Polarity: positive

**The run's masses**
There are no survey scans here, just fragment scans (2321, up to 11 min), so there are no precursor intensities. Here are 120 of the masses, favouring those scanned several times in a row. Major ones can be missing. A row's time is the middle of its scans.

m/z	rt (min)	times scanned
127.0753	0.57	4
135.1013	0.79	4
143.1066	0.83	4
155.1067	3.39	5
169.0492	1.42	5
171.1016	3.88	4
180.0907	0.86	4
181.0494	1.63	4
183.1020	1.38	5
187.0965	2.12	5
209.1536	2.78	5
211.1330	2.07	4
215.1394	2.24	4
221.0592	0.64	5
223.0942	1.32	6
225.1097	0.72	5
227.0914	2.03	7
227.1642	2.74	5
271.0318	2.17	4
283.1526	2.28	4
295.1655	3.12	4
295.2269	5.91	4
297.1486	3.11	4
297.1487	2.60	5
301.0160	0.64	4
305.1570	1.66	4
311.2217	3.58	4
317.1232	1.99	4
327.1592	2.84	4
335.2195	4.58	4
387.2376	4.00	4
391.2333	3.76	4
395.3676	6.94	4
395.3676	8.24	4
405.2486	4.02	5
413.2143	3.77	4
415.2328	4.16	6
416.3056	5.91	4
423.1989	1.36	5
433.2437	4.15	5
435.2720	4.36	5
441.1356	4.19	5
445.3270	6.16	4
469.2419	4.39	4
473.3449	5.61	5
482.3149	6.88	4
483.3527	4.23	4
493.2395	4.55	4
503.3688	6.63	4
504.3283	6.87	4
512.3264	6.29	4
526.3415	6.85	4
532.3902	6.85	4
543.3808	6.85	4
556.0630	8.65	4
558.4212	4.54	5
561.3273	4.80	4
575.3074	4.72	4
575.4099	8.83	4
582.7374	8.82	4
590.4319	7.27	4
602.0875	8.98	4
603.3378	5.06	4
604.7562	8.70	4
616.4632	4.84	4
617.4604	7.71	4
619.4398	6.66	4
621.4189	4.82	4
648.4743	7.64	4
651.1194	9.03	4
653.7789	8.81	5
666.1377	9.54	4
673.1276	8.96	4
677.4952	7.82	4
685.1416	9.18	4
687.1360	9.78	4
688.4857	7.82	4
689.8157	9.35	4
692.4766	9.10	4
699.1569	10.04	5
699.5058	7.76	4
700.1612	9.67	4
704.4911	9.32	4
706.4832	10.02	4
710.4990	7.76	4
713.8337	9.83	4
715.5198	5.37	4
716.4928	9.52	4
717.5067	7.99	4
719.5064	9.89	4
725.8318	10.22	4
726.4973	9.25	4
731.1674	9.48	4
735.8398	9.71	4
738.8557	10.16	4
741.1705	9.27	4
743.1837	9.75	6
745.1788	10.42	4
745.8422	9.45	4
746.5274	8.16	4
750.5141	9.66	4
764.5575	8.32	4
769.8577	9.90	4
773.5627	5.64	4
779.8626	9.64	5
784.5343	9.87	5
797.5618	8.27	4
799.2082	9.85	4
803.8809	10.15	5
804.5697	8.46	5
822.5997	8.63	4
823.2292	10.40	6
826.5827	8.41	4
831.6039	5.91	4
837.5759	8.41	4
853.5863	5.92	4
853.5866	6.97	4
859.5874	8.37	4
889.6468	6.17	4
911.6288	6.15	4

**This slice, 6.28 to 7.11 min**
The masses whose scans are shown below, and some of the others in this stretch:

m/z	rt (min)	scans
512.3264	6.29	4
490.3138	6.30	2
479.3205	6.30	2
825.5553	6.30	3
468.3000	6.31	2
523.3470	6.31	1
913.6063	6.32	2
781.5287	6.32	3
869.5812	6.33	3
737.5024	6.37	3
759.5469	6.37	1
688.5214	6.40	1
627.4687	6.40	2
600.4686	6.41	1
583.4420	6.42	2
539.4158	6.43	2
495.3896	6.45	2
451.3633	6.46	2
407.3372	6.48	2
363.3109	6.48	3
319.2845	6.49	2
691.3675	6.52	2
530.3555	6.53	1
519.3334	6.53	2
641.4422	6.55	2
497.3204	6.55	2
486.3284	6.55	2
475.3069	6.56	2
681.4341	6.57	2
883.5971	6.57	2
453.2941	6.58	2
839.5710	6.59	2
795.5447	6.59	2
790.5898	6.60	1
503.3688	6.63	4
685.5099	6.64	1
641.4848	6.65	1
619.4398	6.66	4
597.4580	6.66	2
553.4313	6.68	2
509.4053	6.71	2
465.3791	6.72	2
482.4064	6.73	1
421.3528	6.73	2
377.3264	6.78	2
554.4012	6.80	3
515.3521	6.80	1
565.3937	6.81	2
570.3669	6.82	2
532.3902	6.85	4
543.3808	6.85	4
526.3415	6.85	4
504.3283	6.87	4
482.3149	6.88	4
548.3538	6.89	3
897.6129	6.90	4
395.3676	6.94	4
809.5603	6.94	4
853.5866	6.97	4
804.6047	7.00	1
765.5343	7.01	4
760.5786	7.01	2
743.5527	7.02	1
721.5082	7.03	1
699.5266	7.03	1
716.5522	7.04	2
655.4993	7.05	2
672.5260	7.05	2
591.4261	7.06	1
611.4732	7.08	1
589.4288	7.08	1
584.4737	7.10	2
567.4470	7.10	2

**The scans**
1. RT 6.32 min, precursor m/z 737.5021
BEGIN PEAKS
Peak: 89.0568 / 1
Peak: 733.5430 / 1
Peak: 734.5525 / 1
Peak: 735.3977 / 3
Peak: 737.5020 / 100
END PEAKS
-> The ion is C36H74NaO13+. This ion alone may not settle the call.

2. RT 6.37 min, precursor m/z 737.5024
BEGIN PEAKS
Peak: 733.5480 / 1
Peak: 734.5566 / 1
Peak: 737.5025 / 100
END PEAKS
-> Best ion formula, uncertain: C36H74NaO13+. This scan alone may not settle the call.

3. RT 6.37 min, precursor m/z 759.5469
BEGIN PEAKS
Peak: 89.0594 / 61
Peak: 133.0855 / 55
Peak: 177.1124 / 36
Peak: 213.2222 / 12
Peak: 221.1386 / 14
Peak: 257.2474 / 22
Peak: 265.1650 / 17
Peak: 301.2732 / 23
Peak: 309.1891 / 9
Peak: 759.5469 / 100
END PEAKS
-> Tentatively CCCCCCCCCCCCOCCOCCOCCOCCOCCOCCOCCOCCOCCOCCOCCOCCOCCO or a related isomer (C38H78O14, [M+H]+). Confidence 0.51.
Peak assignments:
89.0594 = C4H9O2+
133.0855 = C6H13O3+
177.1124 = C8H17O4+
221.1386 = C10H21O5+
257.2474 = C16H33O2+
265.1650 = C12H25O6+
301.2732 = C18H37O3+
759.5469 = C38H79O14+ precursor
Candidates for C38H78O14 [M+H]+, with the chance of each:
CCCCCCCCCCCCOCCOCCOCCOCCOCCOCCOCCOCCOCCOCCOCCOCCOCCO: 0.38
none of these: 0.62

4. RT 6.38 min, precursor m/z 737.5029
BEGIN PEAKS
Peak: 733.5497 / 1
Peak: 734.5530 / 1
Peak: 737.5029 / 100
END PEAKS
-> Best ion formula, uncertain: C36H74NaO13+. This scan alone may not settle the call.

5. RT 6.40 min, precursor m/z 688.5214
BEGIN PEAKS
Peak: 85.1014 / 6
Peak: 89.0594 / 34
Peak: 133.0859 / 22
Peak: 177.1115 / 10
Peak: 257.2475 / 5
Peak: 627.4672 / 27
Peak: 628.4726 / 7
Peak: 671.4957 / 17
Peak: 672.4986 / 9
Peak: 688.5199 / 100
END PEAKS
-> C34H74NO12+; most likely C34H70O12 as [M+NH4]+. No structure assigned. Confidence 0.84. Class: Organooxygen compounds.
Peak assignments:
85.1014 = C6H13+
89.0594 = C4H9O2+
133.0859 = C6H13O3+
177.1115 = C8H17O4+
257.2475 = C16H33O2+
627.4672 = C32H67O11+ loss of C2H7NO
671.4957 = C34H71O12+ loss of NH3
688.5199 = C34H74NO12+ precursor
Candidates for C34H70O12 [M+NH4]+, with the chance of each:
CCCCCCCCCCCCOCCOCCOCCOCCOCCOCCOCCOCCOCCOCCOCCO: 0.48
none of these: 0.52

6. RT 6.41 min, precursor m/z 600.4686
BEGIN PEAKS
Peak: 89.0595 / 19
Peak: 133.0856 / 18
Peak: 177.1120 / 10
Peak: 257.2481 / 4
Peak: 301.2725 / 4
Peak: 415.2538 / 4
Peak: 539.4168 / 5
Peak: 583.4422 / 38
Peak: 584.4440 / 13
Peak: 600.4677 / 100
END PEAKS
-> Tentatively Polidocanol, CCCCCCCCCCCCOCCOCCOCCOCCOCCOCCOCCOCCOCCO or a related isomer (C30H62O10, [M+NH4]+). Confidence 0.56. Class: Organooxygen compounds.
Peak assignments:
89.0595 = C4H9O2+
133.0856 = C6H13O3+
177.1120 = C8H17O4+
257.2481 = C16H33O2+
301.2725 = C18H37O3+
415.2538 = C18H39O10+ loss of C12H27N
539.4168 = C28H59O9+ loss of C2H7NO
583.4422 = C30H63O10+ loss of NH3
600.4677 = C30H66NO10+ precursor

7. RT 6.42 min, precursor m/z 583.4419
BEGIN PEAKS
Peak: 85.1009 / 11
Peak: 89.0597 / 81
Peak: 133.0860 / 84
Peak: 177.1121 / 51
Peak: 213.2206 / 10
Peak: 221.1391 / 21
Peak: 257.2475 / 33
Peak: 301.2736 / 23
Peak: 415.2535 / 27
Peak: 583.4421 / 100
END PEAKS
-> Elutes with scan 6, and together they fit one molecule, C30H62O10, as [M+NH4]+ there and [M+H]+ here. Tentatively Polidocanol, CCCCCCCCCCCCOCCOCCOCCOCCOCCOCCOCCOCCOCCO or a related isomer (C30H62O10, [M+H]+). Confidence 0.58. Class: Organooxygen compounds.
Peak assignments:
85.1009 = C6H13+
89.0597 = C4H9O2+
133.0860 = C6H13O3+
177.1121 = C8H17O4+
213.2206 = C14H29O+
257.2475 = C16H33O2+
301.2736 = C18H37O3+
415.2535 = C18H39O10+ loss of C12H24
583.4421 = C30H63O10+ precursor

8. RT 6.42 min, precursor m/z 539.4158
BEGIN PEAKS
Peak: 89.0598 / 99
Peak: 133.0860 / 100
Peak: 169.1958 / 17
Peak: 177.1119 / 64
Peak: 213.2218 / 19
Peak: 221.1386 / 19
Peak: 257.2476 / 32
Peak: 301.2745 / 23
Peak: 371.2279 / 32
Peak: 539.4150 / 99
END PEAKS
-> Tentatively Octaethylene glycol monododecyl ether, CCCCCCCCCCCCOCCOCCOCCOCCOCCOCCOCCOCCO or a related isomer (C28H58O9, [M+H]+). Confidence 0.51. Class: Organooxygen compounds.
Peak assignments:
89.0598 = C4H9O2+
133.0860 = C6H13O3+
169.1958 = C12H25+
177.1119 = C8H17O4+
213.2218 = C14H29O+
221.1386 = C10H21O5+
257.2476 = C16H33O2+
301.2745 = C18H37O3+
371.2279 = C16H35O9+ loss of C12H24
539.4150 = C28H59O9+ precursor

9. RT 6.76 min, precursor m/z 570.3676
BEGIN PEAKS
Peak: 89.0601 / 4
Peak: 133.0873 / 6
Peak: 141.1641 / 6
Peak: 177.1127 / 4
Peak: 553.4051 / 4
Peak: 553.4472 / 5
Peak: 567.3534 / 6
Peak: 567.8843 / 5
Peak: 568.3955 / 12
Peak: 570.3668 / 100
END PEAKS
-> Small ions: 141.1641 C10H21+, 89.0601 C4H9O2+.

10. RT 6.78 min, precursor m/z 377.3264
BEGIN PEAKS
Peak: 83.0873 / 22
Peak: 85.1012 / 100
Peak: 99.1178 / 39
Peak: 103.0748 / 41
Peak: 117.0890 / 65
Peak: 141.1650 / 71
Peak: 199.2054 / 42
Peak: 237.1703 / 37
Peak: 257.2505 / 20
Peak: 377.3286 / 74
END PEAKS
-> Small ions: 85.1012 C6H13+.

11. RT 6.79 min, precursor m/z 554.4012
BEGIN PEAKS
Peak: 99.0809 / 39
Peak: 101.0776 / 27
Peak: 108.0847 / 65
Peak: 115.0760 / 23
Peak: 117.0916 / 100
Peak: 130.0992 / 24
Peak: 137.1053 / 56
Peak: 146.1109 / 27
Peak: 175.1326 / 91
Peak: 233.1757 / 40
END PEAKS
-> Small ions: 99.0809 C6H11O+.

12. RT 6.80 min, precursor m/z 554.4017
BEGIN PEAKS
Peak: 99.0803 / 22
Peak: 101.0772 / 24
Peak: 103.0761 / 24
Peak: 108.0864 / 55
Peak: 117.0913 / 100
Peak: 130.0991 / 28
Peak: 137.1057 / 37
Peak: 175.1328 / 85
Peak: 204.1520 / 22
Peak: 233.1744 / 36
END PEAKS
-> Small ions: 117.0913 C6H13O2+, 99.0803 C6H11O+.

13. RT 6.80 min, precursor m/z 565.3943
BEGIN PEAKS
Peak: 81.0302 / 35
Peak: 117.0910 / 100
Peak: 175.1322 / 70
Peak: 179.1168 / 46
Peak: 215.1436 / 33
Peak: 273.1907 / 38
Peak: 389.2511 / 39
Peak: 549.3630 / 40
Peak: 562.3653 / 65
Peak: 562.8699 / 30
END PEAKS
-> Small ions: 117.0910 C6H13O2+.

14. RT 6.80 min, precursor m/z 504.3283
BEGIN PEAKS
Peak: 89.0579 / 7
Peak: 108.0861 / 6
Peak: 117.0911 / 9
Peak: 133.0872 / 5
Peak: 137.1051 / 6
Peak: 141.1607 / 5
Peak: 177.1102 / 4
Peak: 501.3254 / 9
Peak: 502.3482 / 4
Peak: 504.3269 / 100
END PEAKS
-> Small ions: 117.0911 C6H13O2+.

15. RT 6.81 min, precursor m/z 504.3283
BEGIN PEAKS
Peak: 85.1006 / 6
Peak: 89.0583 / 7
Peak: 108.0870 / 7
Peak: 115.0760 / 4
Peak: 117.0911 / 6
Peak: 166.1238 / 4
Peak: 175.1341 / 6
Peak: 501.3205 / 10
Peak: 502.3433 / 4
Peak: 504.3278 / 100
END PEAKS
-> Small ions: 117.0911 C6H13O2+, 85.1006 C6H13+.

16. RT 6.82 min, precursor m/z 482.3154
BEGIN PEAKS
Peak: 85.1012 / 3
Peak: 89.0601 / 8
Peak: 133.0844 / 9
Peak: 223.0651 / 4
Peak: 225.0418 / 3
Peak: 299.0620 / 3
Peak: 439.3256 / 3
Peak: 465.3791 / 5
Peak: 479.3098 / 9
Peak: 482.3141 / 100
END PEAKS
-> Small ions: 89.0601 C4H9O2+, 85.1012 C6H13+.

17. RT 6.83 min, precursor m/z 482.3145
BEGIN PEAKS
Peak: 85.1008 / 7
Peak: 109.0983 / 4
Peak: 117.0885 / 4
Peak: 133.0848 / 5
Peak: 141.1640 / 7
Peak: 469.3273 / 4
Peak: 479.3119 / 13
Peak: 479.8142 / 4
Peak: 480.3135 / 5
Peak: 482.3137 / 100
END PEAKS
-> Small ions: 141.1640 C10H21+, 85.1008 C6H13+.

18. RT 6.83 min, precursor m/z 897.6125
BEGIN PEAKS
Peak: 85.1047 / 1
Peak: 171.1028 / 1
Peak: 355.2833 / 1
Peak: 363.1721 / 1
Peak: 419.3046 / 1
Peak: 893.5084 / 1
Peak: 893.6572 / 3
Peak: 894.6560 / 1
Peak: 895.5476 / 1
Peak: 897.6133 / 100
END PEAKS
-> Best ion formula, uncertain: C44H90NaO16+. This ion alone may not settle the call.

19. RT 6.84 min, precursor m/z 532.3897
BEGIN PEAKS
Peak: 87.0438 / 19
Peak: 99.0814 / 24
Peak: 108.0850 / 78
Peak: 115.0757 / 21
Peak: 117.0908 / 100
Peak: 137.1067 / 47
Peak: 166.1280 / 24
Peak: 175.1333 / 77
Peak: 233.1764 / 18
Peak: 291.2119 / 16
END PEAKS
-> Small ions: 137.1067 C8H13N2+, 117.0908 C6H13O2+, 115.0757 C6H11O2+, 87.0438 C4H7O2+.

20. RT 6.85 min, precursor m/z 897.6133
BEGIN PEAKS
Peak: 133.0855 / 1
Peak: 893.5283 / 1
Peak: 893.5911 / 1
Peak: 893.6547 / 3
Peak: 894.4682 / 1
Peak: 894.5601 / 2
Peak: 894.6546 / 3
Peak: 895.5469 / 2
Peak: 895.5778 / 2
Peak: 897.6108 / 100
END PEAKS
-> Best ion formula, uncertain: C44H90NaO16+. This ion alone may not settle the call.

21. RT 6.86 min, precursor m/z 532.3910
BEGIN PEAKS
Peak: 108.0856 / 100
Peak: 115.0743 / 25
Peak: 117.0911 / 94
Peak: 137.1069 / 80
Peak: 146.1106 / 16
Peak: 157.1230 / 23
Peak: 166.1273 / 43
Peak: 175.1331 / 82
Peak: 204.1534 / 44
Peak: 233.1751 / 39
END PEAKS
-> Small ions: 137.1069 C8H13N2+, 117.0911 C6H13O2+.

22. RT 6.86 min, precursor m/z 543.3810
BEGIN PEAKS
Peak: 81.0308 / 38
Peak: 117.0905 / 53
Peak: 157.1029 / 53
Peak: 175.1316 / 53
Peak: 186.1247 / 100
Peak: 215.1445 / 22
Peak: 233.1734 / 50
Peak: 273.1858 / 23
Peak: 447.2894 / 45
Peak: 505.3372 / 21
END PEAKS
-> Small ions: 117.0905 C6H13O2+.

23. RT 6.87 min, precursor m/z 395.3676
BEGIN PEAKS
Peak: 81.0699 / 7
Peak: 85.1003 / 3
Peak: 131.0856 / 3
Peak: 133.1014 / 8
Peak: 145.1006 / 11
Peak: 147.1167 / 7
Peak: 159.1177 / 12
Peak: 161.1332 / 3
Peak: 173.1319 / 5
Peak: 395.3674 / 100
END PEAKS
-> Best ion formula, uncertain: C29H47+. Confidence 0.88. Class: Steroids and steroid derivatives.
Peak assignments:
81.0699 = C6H9+
85.1003 = C6H13+
131.0856 = C10H11+
133.1014 = C10H13+
145.1006 = C11H13+
147.1167 = C11H15+
161.1332 = C12H17+
173.1319 = C13H17+
395.3674 = C29H47+ precursor
Candidates, with the chance of each:
Ikshusterol, CCC(CCC(C)C1CCC2C3C(O)C=C4CC(O)CCC4(C)C3CCC12C)C(C)C as [M+H-2H2O]+: 0.19
Stigmast-4-ene-3,6-diol, CCC(CCC(C)C1CCC2C3CC(O)C4=CC(O)CCC4(C)C3CCC12C)C(C)C as [M+H-2H2O]+: 0.04
CCC(CCC(C)C1CCC2C3C=CC4=CC=CCC4(C)C3CCC12C)C(C)C as [M+H]+: 0.04
none of these: 0.73

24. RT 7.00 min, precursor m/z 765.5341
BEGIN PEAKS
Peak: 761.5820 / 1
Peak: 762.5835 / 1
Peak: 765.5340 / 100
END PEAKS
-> Best ion formula, uncertain: C38H78NaO13+. This ion alone may not settle the call.

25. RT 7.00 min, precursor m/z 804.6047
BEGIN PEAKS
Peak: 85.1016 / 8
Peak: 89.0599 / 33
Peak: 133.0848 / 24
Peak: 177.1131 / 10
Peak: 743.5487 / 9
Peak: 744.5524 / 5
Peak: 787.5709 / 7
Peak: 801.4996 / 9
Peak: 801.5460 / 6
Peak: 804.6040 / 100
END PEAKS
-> C40H86NO14+; most likely C40H82O14 as [M+NH4]+. No structure assigned. This scan alone may not settle the call. Confidence 0.72.
Peak assignments:
85.1016 = C6H13+
89.0599 = C4H9O2+
133.0848 = C6H13O3+
743.5487 = C38H79O13+ loss of C2H7NO
804.6040 = C40H86NO14+ precursor
Candidates for C40H82O14 [M+NH4]+, with the chance of each:
CCCCCCCCCCCCCCOCCOCCOCCOCCOCCOCCOCCOCCOCCOCCOCCOCCOCCO: 0.23
none of these: 0.77

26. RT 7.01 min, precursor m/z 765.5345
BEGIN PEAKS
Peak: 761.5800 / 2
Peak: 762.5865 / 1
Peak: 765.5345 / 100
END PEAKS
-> Best ion formula, uncertain: C38H78NaO13+. This ion alone may not settle the call.

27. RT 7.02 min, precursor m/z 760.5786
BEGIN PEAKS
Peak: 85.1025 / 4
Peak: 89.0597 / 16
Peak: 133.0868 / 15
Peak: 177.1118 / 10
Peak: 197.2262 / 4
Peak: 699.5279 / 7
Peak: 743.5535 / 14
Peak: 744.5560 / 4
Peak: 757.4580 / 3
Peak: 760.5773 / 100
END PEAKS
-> Tentatively CCCCCCCCCCCCCCOCCOCCOCCOCCOCCOCCOCCOCCOCCOCCOCCOCCO or a related isomer (C38H78O13, [M+NH4]+). Confidence 0.51. Class: Organooxygen compounds.
Peak assignments:
89.0597 = C4H9O2+
177.1118 = C8H17O4+
197.2262 = C14H29+
743.5535 = C38H79O13+ loss of NH3
760.5773 = C38H82NO13+ precursor
Candidates for C38H78O13 [M+NH4]+, with the chance of each:
CCCCCCCCCCCCCCOCCOCCOCCOCCOCCOCCOCCOCCOCCOCCOCCOCCO: 0.40
none of these: 0.60

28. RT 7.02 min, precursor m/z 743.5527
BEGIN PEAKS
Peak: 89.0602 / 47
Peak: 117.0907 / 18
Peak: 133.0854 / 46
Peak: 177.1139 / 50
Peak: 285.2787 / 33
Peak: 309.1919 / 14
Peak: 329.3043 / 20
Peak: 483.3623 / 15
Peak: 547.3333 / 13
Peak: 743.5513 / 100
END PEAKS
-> Elutes with scan 27, and together they fit one molecule, C38H78O13, as [M+NH4]+ there and [M+H]+ here. That would make the ion C38H79O13+.
Peak assignments:
89.0602 = C4H9O2+
117.0907 = C6H13O2+
133.0854 = C6H13O3+
285.2787 = C18H37O2+
329.3043 = C20H41O3+
547.3333 = C24H51O13+ loss of C14H28
743.5513 = C38H79O13+ precursor
Candidates for C38H78O13 [M+H]+, with the chance of each:
CCCCCCCCCCCCCCOCCOCCOCCOCCOCCOCCOCCOCCOCCOCCOCCOCCO: 0.46
none of these: 0.54

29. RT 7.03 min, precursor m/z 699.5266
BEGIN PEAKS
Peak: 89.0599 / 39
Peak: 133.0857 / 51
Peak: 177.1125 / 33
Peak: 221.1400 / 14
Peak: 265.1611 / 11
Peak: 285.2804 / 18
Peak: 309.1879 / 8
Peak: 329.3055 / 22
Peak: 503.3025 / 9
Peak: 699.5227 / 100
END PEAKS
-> Best ion formula, uncertain: C36H75O12+. This scan alone may not settle the call. Confidence 0.78.
Peak assignments:
89.0599 = C4H9O2+
133.0857 = C6H13O3+
177.1125 = C8H17O4+
329.3055 = C20H41O3+
699.5227 = C36H75O12+ precursor
Candidates for C36H74O12 [M+H]+, with the chance of each:
CCCCCCCCCCCCCCOCCOCCOCCOCCOCCOCCOCCOCCOCCOCCOCCO: 0.10
CCCCCCCCCCCCOCCCCOCCOCCOCCOCCOCCOCCOCCOCCOCCOCCO: 0.03
none of these: 0.87

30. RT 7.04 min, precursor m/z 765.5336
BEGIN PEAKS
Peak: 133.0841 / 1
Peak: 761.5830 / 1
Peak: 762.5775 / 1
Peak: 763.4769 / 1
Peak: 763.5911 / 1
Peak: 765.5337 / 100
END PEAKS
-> Appears at about the same time as scan 27, and the two masses fit one molecule, C38H78O13, as [M+NH4]+ there and [M+Na]+ here. The ion is then C38H78NaO13+.

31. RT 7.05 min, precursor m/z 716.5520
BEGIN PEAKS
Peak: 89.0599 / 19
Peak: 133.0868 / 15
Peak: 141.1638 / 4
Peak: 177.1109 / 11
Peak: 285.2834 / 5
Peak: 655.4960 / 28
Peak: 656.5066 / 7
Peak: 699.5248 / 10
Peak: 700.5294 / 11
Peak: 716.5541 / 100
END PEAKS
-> C36H78NO12+; most likely C36H74O12 as [M+NH4]+. No structure assigned. Confidence 0.75.
Peak assignments:
89.0599 = C4H9O2+
133.0868 = C6H13O3+
141.1638 = C10H21+
655.4960 = C34H71O11+ loss of C2H7NO
699.5248 = C36H75O12+ loss of NH3
716.5541 = C36H78NO12+ precursor
Candidates for C36H74O12 [M+NH4]+, with the chance of each:
CCCCCCCCCCCCCCOCCOCCOCCOCCOCCOCCOCCOCCOCCOCCOCCO: 0.14
none of these: 0.86

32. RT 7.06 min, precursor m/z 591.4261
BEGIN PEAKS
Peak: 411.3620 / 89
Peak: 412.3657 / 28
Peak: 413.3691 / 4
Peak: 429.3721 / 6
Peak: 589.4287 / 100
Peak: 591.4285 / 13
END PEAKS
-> C35H59O7+; most likely C35H58O7 as [M+H]+. No structure assigned.

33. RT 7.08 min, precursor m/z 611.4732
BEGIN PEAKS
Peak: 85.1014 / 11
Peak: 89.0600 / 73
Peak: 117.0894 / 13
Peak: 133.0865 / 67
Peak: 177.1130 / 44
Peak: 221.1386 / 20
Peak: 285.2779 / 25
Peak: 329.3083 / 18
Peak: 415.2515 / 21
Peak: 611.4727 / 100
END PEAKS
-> [M+H]+ of C32H66O10; probably CCCCCCCCCCCCCCOCCOCCOCCOCCOCCOCCOCCOCCOCCO or a near isomer. Confidence 0.72. Class: Organooxygen compounds.
Peak assignments:
85.1014 = C6H13+
89.0600 = C4H9O2+
133.0865 = C6H13O3+
221.1386 = C10H21O5+
285.2779 = C18H37O2+
611.4727 = C32H67O10+ precursor

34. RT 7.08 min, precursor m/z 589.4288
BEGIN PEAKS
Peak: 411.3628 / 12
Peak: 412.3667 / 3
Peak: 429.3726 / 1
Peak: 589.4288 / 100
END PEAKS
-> Best ion formula, uncertain: C30H62NaO9+. This ion alone may not settle the call.

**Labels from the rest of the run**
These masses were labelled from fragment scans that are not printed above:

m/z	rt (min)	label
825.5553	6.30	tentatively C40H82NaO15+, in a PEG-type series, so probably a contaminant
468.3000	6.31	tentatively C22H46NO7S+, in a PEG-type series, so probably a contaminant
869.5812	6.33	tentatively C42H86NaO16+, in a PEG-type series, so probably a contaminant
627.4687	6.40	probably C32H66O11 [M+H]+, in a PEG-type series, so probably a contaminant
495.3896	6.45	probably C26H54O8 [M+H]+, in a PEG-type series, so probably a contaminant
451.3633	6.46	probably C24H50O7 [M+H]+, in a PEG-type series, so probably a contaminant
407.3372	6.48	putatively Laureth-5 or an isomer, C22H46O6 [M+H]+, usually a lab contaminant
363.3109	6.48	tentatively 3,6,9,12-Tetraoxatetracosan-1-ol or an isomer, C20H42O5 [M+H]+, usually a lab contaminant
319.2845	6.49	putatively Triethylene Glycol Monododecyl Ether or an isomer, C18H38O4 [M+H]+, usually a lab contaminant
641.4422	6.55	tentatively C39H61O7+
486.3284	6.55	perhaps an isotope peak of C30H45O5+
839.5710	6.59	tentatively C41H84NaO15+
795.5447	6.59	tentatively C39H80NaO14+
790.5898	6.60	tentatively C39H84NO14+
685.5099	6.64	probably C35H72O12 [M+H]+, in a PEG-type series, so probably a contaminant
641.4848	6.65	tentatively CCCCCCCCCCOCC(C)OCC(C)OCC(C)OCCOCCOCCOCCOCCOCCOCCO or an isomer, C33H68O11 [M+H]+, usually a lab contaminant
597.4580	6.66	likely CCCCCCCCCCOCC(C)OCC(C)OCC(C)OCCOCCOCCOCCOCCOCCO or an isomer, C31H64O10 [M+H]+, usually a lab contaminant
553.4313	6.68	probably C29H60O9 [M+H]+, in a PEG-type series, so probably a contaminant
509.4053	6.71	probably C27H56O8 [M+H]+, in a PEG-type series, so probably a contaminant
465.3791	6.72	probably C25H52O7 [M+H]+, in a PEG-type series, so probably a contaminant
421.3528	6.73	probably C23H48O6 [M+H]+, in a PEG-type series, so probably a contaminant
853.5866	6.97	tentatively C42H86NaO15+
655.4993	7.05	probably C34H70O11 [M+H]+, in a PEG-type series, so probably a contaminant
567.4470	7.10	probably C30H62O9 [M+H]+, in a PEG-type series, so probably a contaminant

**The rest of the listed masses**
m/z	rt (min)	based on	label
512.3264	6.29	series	likely an ethoxylated polymer, one of a series 44.026 Da apart in neutral mass
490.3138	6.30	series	likely an ethoxylated polymer, one of a series 44.026 Da apart in neutral mass
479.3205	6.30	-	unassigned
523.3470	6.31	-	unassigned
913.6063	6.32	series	likely an ethoxylated polymer, one of a series 44.026 Da apart in neutral mass
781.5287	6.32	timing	probably [M+Na]+ of the molecule that gives 759.5469 (C38H78O14), usually a lab contaminant
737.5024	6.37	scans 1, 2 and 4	probably C36H74NaO13+, in a PEG-type series, so probably a contaminant
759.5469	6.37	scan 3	tentatively CCCCCCCCCCCCOCCOCCOCCOCCOCCOCCOCCOCCOCCOCCOCCOCCOCCO or an isomer, C38H78O14 [M+H]+, usually a lab contaminant
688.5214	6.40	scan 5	probably C34H70O12 [M+NH4]+
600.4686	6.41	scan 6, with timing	probably [M+NH4]+ of the molecule that gives 583.4420 (tentatively Polidocanol or an isomer), usually a lab contaminant
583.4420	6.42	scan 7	tentatively Polidocanol or an isomer, C30H62O10 [M+H]+, usually a lab contaminant
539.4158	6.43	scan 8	tentatively Octaethylene glycol monododecyl ether or an isomer, C28H58O9 [M+H]+, usually a lab contaminant
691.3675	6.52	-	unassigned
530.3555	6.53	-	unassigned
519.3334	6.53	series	likely an ethoxylated polymer, one of a series 44.026 Da apart in neutral mass
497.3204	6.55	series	likely an ethoxylated polymer, one of a series 44.026 Da apart in neutral mass
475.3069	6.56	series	likely an ethoxylated polymer, one of a series 44.026 Da apart in neutral mass
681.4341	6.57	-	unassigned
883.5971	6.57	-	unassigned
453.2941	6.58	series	likely an ethoxylated polymer, one of a series 44.026 Da apart in neutral mass
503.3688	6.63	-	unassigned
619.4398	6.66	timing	probably [M+Na]+ of the molecule that gives 597.4580 (C31H64O10), usually a lab contaminant
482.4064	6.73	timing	probably [M+NH4]+ of the molecule that gives 465.3791 (C25H52O7), in a PEG-type series, so probably a contaminant
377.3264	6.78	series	likely an ethoxylated polymer, one of a series 44.026 Da apart in neutral mass
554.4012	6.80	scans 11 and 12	unassigned
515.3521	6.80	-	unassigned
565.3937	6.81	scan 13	unassigned
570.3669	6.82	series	likely an ethoxylated polymer, one of a series 44.026 Da apart in neutral mass
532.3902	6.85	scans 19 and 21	unassigned
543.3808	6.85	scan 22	unassigned
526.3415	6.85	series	likely an ethoxylated polymer, one of a series 44.026 Da apart in neutral mass
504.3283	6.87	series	likely an ethoxylated polymer, one of a series 44.026 Da apart in neutral mass
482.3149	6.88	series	likely an ethoxylated polymer, one of a series 44.026 Da apart in neutral mass
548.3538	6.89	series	likely an ethoxylated polymer, one of a series 44.026 Da apart in neutral mass
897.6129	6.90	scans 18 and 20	tentatively C44H90NaO16+
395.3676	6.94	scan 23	tentatively C29H47+
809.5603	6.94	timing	probably [M+Na]+ of the molecule that gives 804.6047 (C40H82O14)
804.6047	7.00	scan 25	probably C40H82O14 [M+NH4]+
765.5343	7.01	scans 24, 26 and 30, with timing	probably [M+Na]+ of the molecule that gives 760.5786 (C38H78O13), usually a lab contaminant
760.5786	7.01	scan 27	tentatively CCCCCCCCCCCCCCOCCOCCOCCOCCOCCOCCOCCOCCOCCOCCOCCOCCO or an isomer, C38H78O13 [M+NH4]+, usually a lab contaminant
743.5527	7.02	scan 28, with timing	probably [M+H]+ of the molecule that gives 760.5786 (C38H78O13), usually a lab contaminant
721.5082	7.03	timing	probably [M+Na]+ of the molecule that gives 716.5522 (C36H74O12)
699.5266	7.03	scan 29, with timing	probably [M+H]+ of the molecule that gives 716.5522 (C36H74O12)
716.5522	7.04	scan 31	probably C36H74O12 [M+NH4]+
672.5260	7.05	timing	probably [M+NH4]+ of the molecule that gives 655.4993 (C34H70O11), in a PEG-type series, so probably a contaminant
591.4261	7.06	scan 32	probably C35H58O7 [M+H]+
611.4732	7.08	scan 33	likely CCCCCCCCCCCCCCOCCOCCOCCOCCOCCOCCOCCOCCOCCO or an isomer, C32H66O10 [M+H]+, usually a lab contaminant
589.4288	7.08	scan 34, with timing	probably [M+Na]+ of the molecule that gives 567.4470 (C30H62O9), in a PEG-type series, so probably a contaminant
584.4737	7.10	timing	probably [M+NH4]+ of the molecule that gives 567.4470 (C30H62O9), in a PEG-type series, so probably a contaminant

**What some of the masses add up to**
- At 6.37 min, 2 masses probably come from one molecule, tentatively CCCCCCCCCCCCOCCOCCOCCOCCOCCOCCOCCOCCOCCOCCOCCOCCOCCO or an isomer (C38H78O14), usually a lab contaminant: 759.5469 [M+H]+ and 781.5287 [M+Na]+.
- At 6.42 min, 2 masses probably come from one molecule, tentatively Polidocanol or an isomer (C30H62O10), usually a lab contaminant: 583.4420 [M+H]+ and 600.4686 [M+NH4]+.
- At 6.66 min, 2 masses probably come from one molecule, likely CCCCCCCCCCOCC(C)OCC(C)OCC(C)OCCOCCOCCOCCOCCOCCO or an isomer (C31H64O10), usually a lab contaminant: 597.4580 [M+H]+ and 619.4398 [M+Na]+.
- At 6.72 min, 2 masses probably come from one molecule, C25H52O7, in a PEG-type series, so probably a contaminant: 465.3791 [M+H]+ and 482.4064 [M+NH4]+.
- At 7.00 min, 2 masses probably come from one molecule, C40H82O14: 804.6047 [M+NH4]+ and 809.5603 [M+Na]+.
- At 7.01 min, 3 masses probably come from one molecule, tentatively CCCCCCCCCCCCCCOCCOCCOCCOCCOCCOCCOCCOCCOCCOCCOCCOCCO or an isomer (C38H78O13), usually a lab contaminant: 760.5786 [M+NH4]+, 743.5527 [M+H]+ and 765.5343 [M+Na]+.
- At 7.04 min, 3 masses probably come from one molecule, C36H74O12: 716.5522 [M+NH4]+, 699.5266 [M+H]+ and 721.5082 [M+Na]+.
- At 7.05 min, 2 masses probably come from one molecule, C34H70O11, in a PEG-type series, so probably a contaminant: 655.4993 [M+H]+ and 672.5260 [M+NH4]+.
- At 7.10 min, 3 masses probably come from one molecule, C30H62O9, in a PEG-type series, so probably a contaminant: 567.4470 [M+H]+, 589.4288 [M+Na]+ and 584.4737 [M+NH4]+.